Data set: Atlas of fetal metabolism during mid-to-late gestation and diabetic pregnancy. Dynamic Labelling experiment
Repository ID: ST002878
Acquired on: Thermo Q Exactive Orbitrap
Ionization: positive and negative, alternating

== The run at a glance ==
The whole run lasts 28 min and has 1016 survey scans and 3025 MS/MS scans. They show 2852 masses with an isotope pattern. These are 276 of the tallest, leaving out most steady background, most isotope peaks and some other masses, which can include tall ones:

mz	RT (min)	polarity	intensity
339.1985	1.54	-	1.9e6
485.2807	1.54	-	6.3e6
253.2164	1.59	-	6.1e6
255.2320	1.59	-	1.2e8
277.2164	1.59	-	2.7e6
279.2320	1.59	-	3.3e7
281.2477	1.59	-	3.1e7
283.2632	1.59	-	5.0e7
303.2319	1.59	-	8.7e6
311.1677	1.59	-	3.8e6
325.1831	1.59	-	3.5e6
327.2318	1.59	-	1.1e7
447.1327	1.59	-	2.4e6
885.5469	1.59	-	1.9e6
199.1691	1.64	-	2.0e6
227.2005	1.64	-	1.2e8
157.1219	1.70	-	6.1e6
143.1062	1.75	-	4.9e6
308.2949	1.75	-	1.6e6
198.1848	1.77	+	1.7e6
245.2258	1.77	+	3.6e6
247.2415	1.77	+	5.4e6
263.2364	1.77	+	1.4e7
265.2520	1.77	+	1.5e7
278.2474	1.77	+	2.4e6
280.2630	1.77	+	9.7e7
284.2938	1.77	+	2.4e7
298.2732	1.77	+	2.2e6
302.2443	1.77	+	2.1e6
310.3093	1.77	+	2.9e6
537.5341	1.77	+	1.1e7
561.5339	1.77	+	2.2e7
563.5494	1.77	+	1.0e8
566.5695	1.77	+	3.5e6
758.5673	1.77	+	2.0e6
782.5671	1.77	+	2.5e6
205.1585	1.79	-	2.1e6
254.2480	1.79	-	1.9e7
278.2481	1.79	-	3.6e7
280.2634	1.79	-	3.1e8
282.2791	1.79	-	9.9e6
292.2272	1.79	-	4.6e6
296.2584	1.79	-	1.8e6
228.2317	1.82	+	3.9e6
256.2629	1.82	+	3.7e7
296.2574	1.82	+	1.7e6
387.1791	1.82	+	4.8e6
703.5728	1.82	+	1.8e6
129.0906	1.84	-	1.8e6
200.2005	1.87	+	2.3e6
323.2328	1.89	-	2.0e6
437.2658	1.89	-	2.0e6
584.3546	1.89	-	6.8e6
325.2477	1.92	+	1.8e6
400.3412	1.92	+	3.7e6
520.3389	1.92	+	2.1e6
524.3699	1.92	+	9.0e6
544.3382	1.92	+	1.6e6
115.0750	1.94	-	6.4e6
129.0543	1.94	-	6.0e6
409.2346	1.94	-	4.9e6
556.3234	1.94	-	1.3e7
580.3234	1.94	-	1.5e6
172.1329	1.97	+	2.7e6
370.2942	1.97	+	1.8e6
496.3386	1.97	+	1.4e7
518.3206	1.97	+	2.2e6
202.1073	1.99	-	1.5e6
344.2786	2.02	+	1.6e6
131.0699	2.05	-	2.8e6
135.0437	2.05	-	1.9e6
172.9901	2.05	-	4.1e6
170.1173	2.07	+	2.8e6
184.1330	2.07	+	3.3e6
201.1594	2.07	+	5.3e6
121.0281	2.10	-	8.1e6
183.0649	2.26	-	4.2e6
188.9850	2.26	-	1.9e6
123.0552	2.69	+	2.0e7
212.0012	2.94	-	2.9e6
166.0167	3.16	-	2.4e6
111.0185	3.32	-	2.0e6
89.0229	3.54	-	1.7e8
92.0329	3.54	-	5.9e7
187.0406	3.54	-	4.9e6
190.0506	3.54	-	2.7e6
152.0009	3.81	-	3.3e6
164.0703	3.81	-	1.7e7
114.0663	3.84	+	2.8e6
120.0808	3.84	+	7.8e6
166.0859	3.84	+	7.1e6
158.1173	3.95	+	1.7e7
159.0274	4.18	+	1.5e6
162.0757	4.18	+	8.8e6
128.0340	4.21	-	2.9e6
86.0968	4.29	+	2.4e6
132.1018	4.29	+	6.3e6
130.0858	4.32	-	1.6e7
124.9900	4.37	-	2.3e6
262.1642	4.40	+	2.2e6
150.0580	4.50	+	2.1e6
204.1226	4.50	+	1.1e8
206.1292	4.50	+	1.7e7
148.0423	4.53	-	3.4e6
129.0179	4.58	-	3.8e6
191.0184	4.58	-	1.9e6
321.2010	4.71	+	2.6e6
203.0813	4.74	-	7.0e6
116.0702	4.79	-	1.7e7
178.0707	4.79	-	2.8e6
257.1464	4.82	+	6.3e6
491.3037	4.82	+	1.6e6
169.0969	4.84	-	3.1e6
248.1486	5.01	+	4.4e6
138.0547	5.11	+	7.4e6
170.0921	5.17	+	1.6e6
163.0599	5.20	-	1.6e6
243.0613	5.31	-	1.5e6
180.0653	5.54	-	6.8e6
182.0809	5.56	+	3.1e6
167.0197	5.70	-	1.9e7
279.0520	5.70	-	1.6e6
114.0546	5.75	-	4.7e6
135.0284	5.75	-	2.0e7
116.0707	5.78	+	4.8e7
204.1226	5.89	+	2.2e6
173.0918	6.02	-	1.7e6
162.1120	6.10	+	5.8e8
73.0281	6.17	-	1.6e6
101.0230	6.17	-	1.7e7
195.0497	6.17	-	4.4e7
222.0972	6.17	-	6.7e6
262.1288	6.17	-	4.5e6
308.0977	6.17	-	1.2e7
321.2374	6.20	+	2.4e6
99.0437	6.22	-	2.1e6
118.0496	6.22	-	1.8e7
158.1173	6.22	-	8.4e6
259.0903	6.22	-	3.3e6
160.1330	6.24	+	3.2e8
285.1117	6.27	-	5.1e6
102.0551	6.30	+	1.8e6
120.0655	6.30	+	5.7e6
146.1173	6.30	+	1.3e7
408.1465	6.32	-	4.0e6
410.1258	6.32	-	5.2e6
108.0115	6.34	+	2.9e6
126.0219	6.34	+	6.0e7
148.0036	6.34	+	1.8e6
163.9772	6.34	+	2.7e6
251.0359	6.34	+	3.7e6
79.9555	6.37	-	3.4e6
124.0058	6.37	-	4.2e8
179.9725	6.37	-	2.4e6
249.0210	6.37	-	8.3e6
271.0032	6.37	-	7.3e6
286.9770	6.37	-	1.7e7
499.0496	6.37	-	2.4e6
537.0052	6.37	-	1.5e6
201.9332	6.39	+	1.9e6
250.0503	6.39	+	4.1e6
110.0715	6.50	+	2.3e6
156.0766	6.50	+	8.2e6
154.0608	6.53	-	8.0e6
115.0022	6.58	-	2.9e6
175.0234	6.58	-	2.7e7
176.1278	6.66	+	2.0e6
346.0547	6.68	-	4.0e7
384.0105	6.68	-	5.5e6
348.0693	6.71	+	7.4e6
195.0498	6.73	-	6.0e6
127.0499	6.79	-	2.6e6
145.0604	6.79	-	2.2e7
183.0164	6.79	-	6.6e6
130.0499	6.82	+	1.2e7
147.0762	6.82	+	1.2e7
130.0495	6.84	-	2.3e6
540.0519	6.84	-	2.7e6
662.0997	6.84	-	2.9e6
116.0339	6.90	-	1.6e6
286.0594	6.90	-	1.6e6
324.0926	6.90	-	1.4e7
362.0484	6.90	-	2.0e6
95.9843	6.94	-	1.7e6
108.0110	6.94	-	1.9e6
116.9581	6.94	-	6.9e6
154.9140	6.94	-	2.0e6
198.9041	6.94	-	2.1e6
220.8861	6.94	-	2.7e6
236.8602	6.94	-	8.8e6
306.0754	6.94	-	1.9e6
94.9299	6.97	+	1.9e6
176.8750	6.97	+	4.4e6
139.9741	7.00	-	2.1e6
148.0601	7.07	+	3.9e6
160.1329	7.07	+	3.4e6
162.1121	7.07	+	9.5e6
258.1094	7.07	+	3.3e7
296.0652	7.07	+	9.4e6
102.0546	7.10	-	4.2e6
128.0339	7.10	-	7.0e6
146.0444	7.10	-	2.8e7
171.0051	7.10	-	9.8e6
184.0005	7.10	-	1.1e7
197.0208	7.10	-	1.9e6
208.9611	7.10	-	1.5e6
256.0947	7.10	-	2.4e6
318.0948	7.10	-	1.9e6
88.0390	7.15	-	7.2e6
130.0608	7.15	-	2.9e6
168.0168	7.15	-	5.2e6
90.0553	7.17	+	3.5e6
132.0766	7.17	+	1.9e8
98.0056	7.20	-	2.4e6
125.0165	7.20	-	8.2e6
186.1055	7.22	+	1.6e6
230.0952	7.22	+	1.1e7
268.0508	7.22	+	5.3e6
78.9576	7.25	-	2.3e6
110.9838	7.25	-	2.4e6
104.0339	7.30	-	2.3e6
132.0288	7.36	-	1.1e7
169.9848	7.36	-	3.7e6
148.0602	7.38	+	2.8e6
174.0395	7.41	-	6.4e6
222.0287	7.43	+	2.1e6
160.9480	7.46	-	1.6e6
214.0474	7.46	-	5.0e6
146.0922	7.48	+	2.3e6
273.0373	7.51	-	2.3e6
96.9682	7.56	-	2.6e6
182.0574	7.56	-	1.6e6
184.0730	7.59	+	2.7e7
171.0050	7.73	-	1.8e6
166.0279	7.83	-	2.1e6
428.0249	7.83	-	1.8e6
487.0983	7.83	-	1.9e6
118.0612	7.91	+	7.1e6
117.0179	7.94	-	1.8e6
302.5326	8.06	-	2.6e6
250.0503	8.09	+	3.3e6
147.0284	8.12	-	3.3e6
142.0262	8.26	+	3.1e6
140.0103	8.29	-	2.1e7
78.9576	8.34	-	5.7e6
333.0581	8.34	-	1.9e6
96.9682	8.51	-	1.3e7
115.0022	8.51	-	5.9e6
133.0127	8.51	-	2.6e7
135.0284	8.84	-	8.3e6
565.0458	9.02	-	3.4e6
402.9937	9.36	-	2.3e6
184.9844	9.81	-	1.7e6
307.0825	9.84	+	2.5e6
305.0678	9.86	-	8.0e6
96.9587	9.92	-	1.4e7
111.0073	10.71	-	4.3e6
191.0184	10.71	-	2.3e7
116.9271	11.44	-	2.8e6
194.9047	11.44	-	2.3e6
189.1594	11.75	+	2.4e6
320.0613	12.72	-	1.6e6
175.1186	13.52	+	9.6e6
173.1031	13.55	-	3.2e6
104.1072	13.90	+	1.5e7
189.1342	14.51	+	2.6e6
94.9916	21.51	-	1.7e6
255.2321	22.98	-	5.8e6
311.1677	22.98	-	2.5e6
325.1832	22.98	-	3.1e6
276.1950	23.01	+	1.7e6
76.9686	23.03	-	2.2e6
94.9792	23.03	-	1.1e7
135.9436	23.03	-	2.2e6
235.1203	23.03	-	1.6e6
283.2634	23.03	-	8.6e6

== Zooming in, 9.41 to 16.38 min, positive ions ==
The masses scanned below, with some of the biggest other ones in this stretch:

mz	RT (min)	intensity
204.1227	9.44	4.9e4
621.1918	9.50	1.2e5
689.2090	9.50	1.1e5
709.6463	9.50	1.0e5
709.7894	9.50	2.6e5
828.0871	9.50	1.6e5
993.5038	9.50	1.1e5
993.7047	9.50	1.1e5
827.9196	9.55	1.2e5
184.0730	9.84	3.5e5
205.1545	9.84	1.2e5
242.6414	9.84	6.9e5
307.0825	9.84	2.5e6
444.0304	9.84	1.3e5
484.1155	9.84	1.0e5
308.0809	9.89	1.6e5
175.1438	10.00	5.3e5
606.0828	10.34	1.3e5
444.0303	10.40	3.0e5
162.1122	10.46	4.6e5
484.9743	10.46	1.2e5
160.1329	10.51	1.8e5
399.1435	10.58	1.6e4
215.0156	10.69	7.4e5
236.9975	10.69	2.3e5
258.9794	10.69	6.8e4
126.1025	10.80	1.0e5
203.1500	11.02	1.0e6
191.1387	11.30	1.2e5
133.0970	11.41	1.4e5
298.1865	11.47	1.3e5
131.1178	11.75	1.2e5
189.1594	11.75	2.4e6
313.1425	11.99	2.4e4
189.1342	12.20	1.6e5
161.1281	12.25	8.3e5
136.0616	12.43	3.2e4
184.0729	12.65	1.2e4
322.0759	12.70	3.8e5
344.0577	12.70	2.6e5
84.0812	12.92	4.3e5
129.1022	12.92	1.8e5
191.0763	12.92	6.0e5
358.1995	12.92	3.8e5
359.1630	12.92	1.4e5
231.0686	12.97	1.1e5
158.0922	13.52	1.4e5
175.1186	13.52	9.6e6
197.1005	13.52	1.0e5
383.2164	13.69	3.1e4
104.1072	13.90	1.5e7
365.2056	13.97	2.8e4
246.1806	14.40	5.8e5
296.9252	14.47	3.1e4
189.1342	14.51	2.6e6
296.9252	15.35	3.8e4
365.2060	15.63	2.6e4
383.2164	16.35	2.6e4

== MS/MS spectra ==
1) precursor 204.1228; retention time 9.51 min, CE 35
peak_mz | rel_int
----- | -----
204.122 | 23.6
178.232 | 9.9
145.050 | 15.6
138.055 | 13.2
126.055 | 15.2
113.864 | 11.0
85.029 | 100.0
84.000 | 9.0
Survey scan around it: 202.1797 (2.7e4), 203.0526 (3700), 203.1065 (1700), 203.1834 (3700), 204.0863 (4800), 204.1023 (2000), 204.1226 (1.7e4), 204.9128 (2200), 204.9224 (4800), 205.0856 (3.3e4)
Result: Acetylcarnitine, CC(=O)OC(CC(=O)O)C[N+](C)(C)C; C9H18NO4, [M]+. No standard was run.
Peaks: 204.122 C9H18NO4+ (precursor) | 145.050 C6H9O4+ (*CC(CC(=O)O)OC(C)=O) | 138.055 C7H8NO2+ | 126.055 C6H8NO2+ | 85.029 C4H5O2+ acylcarnitine marker
Candidates for C9H18NO4 [M]+, with the chance of each: 0.94 Acetylcarnitine, CC(=O)OC(CC(=O)O)C[N+](C)(C)C | 0.06 something else

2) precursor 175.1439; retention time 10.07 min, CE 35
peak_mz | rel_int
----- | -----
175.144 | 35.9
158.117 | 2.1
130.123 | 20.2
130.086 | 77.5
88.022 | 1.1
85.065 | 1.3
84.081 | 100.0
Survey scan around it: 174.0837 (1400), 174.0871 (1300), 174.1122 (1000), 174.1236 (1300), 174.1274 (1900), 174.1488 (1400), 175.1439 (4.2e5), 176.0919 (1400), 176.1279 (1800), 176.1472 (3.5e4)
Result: Ion C8H19N2O2+, likely [M+H]+ of C8H18N2O2; structure open.
Peaks: 175.144 C8H19N2O2+ (precursor) | 130.123 C7H16NO+ | 130.086 C6H12NO2+ | 84.081 C5H10N+
Candidates for C8H18N2O2 [M+H]+, with the chance of each: 0.38 N6,N6-Dimethyllysine, CN(C)CCCCC(N)C(=O)O | 0.05 2-amino-6-(ethylamino)hexanoic acid, CCNCCCCC(N)C(=O)O | 0.57 something else

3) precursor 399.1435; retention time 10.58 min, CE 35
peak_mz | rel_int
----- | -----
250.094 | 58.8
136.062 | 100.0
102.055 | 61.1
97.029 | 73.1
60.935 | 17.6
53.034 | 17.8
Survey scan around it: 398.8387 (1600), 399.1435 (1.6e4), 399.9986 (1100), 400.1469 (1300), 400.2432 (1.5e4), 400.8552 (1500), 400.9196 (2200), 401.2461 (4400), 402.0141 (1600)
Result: The ion is C15H23N6O5S+.
Peaks: 250.094 C10H12N5O3+ | 136.062 C5H6N5+ | 102.055 C4H8NO2+ | 97.029 C5H5O2+

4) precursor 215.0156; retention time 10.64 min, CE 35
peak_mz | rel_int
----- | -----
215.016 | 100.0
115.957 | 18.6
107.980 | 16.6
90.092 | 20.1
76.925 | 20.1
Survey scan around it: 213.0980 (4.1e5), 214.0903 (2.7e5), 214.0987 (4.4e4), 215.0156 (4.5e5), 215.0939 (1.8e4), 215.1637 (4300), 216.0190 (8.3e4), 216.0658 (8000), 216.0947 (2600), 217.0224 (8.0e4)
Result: Reads as inorganic or metal-containing ion.

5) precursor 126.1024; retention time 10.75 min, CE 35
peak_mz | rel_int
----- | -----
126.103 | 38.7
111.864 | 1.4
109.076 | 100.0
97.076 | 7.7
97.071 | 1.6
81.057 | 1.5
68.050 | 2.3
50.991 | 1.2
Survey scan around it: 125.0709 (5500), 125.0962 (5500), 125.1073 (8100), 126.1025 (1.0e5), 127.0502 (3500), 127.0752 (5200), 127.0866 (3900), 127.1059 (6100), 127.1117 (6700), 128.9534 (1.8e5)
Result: Ion C6H12N3+, likely [M+H]+ of C6H11N3; structure open.
Peaks: 126.103 C6H12N3+ (precursor) | 109.076 C6H9N2+ | 97.076 C5H9N2+

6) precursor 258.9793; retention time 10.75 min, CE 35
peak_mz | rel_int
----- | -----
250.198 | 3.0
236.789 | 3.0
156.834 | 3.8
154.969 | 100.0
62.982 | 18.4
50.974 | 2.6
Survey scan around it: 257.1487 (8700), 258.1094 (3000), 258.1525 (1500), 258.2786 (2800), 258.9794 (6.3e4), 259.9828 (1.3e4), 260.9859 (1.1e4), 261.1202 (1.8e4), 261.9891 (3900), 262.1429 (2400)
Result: Reads as inorganic or metal-containing ion.

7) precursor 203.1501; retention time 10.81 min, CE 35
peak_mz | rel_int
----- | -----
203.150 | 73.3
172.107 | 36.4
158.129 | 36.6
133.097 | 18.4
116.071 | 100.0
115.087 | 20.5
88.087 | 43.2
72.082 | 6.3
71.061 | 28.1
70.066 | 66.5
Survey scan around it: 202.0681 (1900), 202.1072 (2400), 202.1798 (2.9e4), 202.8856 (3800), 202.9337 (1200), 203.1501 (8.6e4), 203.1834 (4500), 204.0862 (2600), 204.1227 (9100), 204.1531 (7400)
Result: [M+H]+, C8H18N4O2, CN=C(NC)NCCCC(N)C(=O)O, Symmetric dimethylarginine [level 2] Alternative with the same formula: N,N-dimethylarginine (CN(C)C(=N)NCCCC(N)C(=O)O).
Peaks: 203.150 C8H19N4O2+ (precursor) | 172.107 C7H14N3O2+ | 158.129 C7H16N3O+ | 133.097 C5H13N2O2+ | 116.071 C5H10NO2+ | 115.087 C5H11N2O+ | 88.087 C3H10N3+ | 72.082 C4H10N+ | 71.061 C3H7N2+ | 70.066 C4H8N+

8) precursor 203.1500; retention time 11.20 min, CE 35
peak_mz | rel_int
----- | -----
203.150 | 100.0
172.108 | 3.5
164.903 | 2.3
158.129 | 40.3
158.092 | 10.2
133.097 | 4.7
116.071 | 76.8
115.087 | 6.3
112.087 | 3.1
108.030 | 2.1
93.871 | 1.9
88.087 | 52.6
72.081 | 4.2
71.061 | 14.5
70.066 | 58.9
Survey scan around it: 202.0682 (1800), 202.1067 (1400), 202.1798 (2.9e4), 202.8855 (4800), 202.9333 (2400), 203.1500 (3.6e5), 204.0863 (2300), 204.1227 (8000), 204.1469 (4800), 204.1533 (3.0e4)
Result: Tentatively Symmetric dimethylarginine, CN=C(NC)NCCCC(N)C(=O)O or a related isomer (C8H18N4O2, [M+H]+).
Peaks: 203.150 C8H19N4O2+ (precursor) | 172.108 C7H14N3O2+ | 158.129 C7H16N3O+ | 158.092 C6H12N3O2+ | 133.097 C5H13N2O2+ | 116.071 C5H10NO2+ | 115.087 C5H11N2O+ | 112.087 C5H10N3+ | 88.087 C3H10N3+ | 72.081 C4H10N+ | 71.061 C3H7N2+ | 70.066 C4H8N+
Candidates for C8H18N4O2 [M+H]+, with the chance of each: 0.41 Symmetric dimethylarginine, CN=C(NC)NCCCC(N)C(=O)O | 0.12 N,N-dimethylarginine, [H]N=C(NCCCC(N)C(=O)O)N(C)C | 0.47 something else

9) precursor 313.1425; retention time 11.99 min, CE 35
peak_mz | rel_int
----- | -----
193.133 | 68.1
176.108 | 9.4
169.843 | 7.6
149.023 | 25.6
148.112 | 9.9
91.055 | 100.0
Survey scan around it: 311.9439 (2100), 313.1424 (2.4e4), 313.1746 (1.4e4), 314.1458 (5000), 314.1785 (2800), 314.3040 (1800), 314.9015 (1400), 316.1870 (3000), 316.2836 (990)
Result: Tentatively Benzyl butyl phthalate, CCCCOC(=O)c1ccccc1C(=O)OCc1ccccc1 or a related isomer (C19H20O4, [M+H]+). The call may need more than this one scan.
Peaks: 149.023 C8H5O3+ | 91.055 C7H7+

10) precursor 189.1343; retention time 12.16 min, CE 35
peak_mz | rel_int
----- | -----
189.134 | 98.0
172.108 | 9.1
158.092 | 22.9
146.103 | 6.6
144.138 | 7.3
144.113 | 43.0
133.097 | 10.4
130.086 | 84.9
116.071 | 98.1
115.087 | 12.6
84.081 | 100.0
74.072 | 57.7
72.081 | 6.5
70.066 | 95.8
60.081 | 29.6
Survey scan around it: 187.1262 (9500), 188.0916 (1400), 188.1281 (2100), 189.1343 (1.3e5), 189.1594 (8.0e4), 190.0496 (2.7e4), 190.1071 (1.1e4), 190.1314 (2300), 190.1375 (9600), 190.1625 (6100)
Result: The ion is C7H17N4O2+.
Peaks: 189.134 C7H17N4O2+ (precursor) | 172.108 C7H14N3O2+ | 158.092 C6H12N3O2+ | 144.113 C6H14N3O+ | 133.097 C5H13N2O2+ | 130.086 C6H12NO2+ | 116.071 C5H10NO2+ | 115.087 C5H11N2O+ | 84.081 C5H10N+ | 72.081 C4H10N+ | 70.066 C4H8N+ | 60.081 C3H10N+

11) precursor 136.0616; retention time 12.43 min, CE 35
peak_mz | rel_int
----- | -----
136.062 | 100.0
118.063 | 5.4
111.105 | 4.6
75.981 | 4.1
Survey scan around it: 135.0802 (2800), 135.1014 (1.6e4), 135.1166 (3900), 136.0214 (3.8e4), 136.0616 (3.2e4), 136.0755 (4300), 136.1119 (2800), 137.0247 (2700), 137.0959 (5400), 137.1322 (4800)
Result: Tentative composition C5H6N5+. The spectrum may be mixed.

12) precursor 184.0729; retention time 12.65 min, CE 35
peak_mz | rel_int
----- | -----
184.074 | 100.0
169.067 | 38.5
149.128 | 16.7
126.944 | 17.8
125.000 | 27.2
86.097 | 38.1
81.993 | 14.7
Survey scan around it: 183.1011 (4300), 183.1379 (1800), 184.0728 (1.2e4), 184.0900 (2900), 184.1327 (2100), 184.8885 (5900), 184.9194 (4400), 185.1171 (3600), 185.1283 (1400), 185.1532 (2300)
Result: Tentative composition C5H15NO4P+.

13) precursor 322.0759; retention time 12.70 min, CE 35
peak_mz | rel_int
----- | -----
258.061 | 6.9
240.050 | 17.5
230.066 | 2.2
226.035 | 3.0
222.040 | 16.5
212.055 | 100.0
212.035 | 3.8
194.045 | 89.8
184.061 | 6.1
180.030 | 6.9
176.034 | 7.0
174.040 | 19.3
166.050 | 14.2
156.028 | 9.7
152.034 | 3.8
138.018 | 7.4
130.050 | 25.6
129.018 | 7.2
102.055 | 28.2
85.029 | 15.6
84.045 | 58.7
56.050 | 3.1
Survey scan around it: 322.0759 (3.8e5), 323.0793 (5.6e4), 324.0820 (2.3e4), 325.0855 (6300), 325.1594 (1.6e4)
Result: Ion C11H16NO10+, likely [M+H]+ of C11H15NO10; structure open.
Peaks: 258.061 C10H12NO7+ | 240.050 C10H10NO6+ | 222.040 C10H8NO5+ | 212.055 C9H10NO5+ | 194.045 C9H8NO4+ | 184.061 C8H10NO4+ | 180.030 C8H6NO4+ | 176.034 C9H6NO3+ | 174.040 C6H8NO5+ | 166.050 C8H8NO3+ | 156.028 C6H6NO4+ | 138.018 C6H4NO3+ | 130.050 C5H8NO3+ | 129.018 C5H5O4+ | 102.055 C4H8NO2+ | 85.029 C4H5O2+ | 84.045 C4H6NO+

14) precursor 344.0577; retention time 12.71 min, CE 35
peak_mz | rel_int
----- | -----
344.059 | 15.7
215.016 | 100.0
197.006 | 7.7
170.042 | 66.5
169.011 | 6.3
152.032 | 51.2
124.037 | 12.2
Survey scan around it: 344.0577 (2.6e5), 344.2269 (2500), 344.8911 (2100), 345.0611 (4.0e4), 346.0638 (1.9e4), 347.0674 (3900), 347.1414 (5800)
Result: Elutes with scan 13, and together they fit one molecule, C11H15NO10, as [M+H]+ there and [M+Na]+ here. That would make the ion C11H15NNaO10+.
Peaks: 344.059 C11H15NNaO10+ (precursor) | 215.016 C6H8NaO7+ | 197.006 C6H6NaO6+ | 170.042 C5H9NNaO4+ | 169.011 C5H6NaO5+ | 152.032 C5H7NNaO3+ | 124.037 C4H7NNaO2+
Candidates for C11H15NO10 [M+Na]+, with the chance of each: 0.16 O=C(O)CCC(NC(=O)CC(O)(CC(=O)O)C(=O)O)C(=O)O | 0.05 O=C(O)CCC(NC(=O)C(O)(CC(=O)O)CC(=O)O)C(=O)O | 0.05 NC(CCC(=O)OC(CC(=O)O)(CC(=O)O)C(=O)O)C(=O)O | 0.04 NC(CCC(=O)O)C(=O)OC(CC(=O)O)(CC(=O)O)C(=O)O | 0.70 something else

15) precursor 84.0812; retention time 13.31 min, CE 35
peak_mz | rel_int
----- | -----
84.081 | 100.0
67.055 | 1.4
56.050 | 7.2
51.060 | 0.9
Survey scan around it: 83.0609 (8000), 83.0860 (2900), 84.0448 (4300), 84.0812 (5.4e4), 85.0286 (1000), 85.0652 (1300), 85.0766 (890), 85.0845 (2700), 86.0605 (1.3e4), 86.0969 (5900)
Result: The ion is C5H10N+.
Peaks: 84.081 C5H10N+ (precursor) | 67.055 C5H7+ | 56.050 C3H6N+
Candidates for C5H11NO [M+H-H2O]+, with the chance of each: 0.16 Prolinol, OCC1CCCN1 | 0.05 piperidin-4-ol, OC1CCNCC1 | 0.79 something else

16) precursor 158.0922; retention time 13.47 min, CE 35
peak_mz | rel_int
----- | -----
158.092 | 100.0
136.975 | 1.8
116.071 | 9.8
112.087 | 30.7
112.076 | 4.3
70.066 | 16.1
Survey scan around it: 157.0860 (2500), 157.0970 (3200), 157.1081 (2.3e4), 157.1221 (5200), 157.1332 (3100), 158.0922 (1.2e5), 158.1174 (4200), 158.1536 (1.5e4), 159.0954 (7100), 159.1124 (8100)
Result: Ion C6H12N3O2+, likely [M+H]+ of C6H11N3O2; structure open.
Peaks: 158.092 C6H12N3O2+ (precursor) | 116.071 C5H10NO2+ | 112.087 C5H10N3+ | 70.066 C4H8N+

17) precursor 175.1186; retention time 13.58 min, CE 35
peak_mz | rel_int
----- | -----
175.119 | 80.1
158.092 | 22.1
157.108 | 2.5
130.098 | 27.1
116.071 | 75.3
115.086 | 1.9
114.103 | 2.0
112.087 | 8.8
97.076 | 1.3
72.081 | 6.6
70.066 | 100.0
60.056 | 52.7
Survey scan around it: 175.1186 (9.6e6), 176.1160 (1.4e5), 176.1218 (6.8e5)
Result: [M+H]+ of Arginine (C6H14N4O2); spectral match. C(=O)(O)C(N)CCCNC(=N)N Isomers are not excluded.
Peaks: 175.119 C6H15N4O2+ (precursor) | 158.092 C6H12N3O2+ | 157.108 C6H13N4O+ | 130.098 C5H12N3O+ | 116.071 C5H10NO2+ (*CCCC(N)C(=O)O) | 115.086 C5H11N2O+ | 114.103 C5H12N3+ | 112.087 C5H10N3+ | 97.076 C5H9N2+ | 72.081 C4H10N+ | 70.066 C4H8N+

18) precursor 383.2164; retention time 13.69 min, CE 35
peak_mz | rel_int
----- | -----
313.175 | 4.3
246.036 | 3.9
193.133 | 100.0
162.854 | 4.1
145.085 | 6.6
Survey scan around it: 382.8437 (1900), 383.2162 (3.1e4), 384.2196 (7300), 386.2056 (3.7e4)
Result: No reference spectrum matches. Tentative formulas, best first: C19H31N2O6+ 0.49.

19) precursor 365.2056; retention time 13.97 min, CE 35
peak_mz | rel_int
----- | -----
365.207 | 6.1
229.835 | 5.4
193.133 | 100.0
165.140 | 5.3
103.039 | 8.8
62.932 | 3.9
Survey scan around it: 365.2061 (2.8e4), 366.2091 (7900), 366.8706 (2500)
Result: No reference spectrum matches. Tentative formulas, best first: C19H29N2O5+ 0.33. Small ions: 103.039 C4H7O3+.

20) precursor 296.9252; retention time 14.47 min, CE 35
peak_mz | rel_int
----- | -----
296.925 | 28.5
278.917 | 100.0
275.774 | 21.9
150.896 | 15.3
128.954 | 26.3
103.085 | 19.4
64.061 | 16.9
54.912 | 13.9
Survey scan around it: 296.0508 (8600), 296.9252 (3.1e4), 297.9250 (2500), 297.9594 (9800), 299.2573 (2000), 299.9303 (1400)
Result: Reads as inorganic or metal-containing ion.

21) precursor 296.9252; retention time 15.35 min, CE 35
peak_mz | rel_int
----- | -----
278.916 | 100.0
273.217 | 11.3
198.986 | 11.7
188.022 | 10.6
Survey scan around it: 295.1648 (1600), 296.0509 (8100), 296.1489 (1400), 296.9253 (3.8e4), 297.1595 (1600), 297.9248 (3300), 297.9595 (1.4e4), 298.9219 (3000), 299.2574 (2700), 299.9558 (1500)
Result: Reads as inorganic or metal-containing ion.

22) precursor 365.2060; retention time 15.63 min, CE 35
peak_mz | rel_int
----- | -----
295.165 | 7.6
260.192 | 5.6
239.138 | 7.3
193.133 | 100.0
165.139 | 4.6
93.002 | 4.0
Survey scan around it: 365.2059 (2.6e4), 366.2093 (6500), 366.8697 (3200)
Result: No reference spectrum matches. Tentative formulas, best first: C19H29N2O5+ 0.66. The first would be C19H28N2O5 as [M+H]+. Under C19H29N2O5+: assigned product ions: 295.165 C15H23N2O4+, 239.138 C12H19N2O3+, 193.133 C11H17N2O+, 165.139 C10H17N2+.

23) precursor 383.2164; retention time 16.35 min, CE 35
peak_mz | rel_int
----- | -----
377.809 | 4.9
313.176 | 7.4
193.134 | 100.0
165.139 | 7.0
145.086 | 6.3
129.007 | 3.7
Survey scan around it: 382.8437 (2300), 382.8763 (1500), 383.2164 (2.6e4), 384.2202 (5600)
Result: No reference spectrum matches. Tentative formulas, best first: C19H31N2O6+ 0.73. The first would be C19H30N2O6 as [M+H]+. Under C19H31N2O6+: fragment formulas: 313.176 C15H25N2O5+, 193.134 C11H17N2O+, 165.139 C10H17N2+, 145.086 C7H13O3+.

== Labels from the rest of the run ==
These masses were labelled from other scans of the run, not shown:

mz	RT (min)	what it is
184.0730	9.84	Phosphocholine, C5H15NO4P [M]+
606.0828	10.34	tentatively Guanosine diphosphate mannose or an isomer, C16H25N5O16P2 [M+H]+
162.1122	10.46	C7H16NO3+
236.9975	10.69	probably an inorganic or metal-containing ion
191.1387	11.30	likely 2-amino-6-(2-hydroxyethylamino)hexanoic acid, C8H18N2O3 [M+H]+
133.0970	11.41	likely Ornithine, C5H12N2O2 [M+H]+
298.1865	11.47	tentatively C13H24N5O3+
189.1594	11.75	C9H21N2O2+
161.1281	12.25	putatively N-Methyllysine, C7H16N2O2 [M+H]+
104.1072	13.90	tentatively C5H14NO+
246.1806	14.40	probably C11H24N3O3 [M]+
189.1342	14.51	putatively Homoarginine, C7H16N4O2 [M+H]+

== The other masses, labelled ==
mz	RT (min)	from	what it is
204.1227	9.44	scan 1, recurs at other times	Acetylcarnitine, C9H18NO4 [M]+ (perhaps background, or a peak's tail)
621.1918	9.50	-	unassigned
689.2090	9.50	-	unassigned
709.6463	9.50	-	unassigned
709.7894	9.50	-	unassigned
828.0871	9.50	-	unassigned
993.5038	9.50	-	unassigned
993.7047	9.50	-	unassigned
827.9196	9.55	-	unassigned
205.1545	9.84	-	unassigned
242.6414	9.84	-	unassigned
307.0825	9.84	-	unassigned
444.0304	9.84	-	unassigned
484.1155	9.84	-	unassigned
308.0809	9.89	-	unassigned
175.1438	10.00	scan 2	probably C8H18N2O2 [M+H]+
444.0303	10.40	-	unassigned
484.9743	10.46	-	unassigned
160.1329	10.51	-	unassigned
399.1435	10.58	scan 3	C15H23N6O5S+
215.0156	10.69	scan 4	probably an inorganic or metal-containing ion
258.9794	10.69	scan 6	probably an inorganic or metal-containing ion
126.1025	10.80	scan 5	probably C6H11N3 [M+H]+
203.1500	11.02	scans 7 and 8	putatively Symmetric dimethylarginine or an isomer, C8H18N4O2 [M+H]+
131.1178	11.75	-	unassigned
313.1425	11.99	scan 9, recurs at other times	tentatively Benzyl butyl phthalate or an isomer, C19H20O4 [M+H]+, usually a lab contaminant (perhaps background, or a peak's tail)
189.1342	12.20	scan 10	C7H17N4O2+
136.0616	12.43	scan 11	tentatively C5H6N5+ (the spectrum may be mixed)
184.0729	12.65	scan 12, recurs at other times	tentatively C5H15NO4P+ (perhaps background, or a peak's tail)
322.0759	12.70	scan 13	probably C11H15NO10 [M+H]+
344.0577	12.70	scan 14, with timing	probably [M+Na]+ of the molecule that gives 322.0759 (C11H15NO10)
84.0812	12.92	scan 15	C5H10N+
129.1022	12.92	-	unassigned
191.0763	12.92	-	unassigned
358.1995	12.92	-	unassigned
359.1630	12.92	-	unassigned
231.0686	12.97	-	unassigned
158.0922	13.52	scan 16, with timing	probably [M+H-NH3]+ of the molecule that gives 175.1186 (putatively Arginine)
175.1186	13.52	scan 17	putatively Arginine, C6H14N4O2 [M+H]+
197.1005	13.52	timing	probably [M+Na]+ of the molecule that gives 175.1186 (putatively Arginine)
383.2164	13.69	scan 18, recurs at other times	unassigned (perhaps background, or a peak's tail)
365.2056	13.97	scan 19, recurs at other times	unassigned (perhaps background, or a peak's tail)
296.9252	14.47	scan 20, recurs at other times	probably an inorganic or metal-containing ion (perhaps background, or a peak's tail)
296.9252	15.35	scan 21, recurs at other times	probably an inorganic or metal-containing ion (perhaps background, or a peak's tail)
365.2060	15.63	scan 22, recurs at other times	unassigned (perhaps background, or a peak's tail)
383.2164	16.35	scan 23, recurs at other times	unassigned (perhaps background, or a peak's tail)

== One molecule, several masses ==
- At 12.70 min, 2 masses probably come from one molecule, C11H15NO10: 322.0759 [M+H]+ and 344.0577 [M+Na]+.
- At 13.52 min, 3 masses probably come from one molecule, putatively Arginine (C6H14N4O2): 175.1186 [M+H]+, 197.1005 [M+Na]+ and 158.0922 [M+H-NH3]+.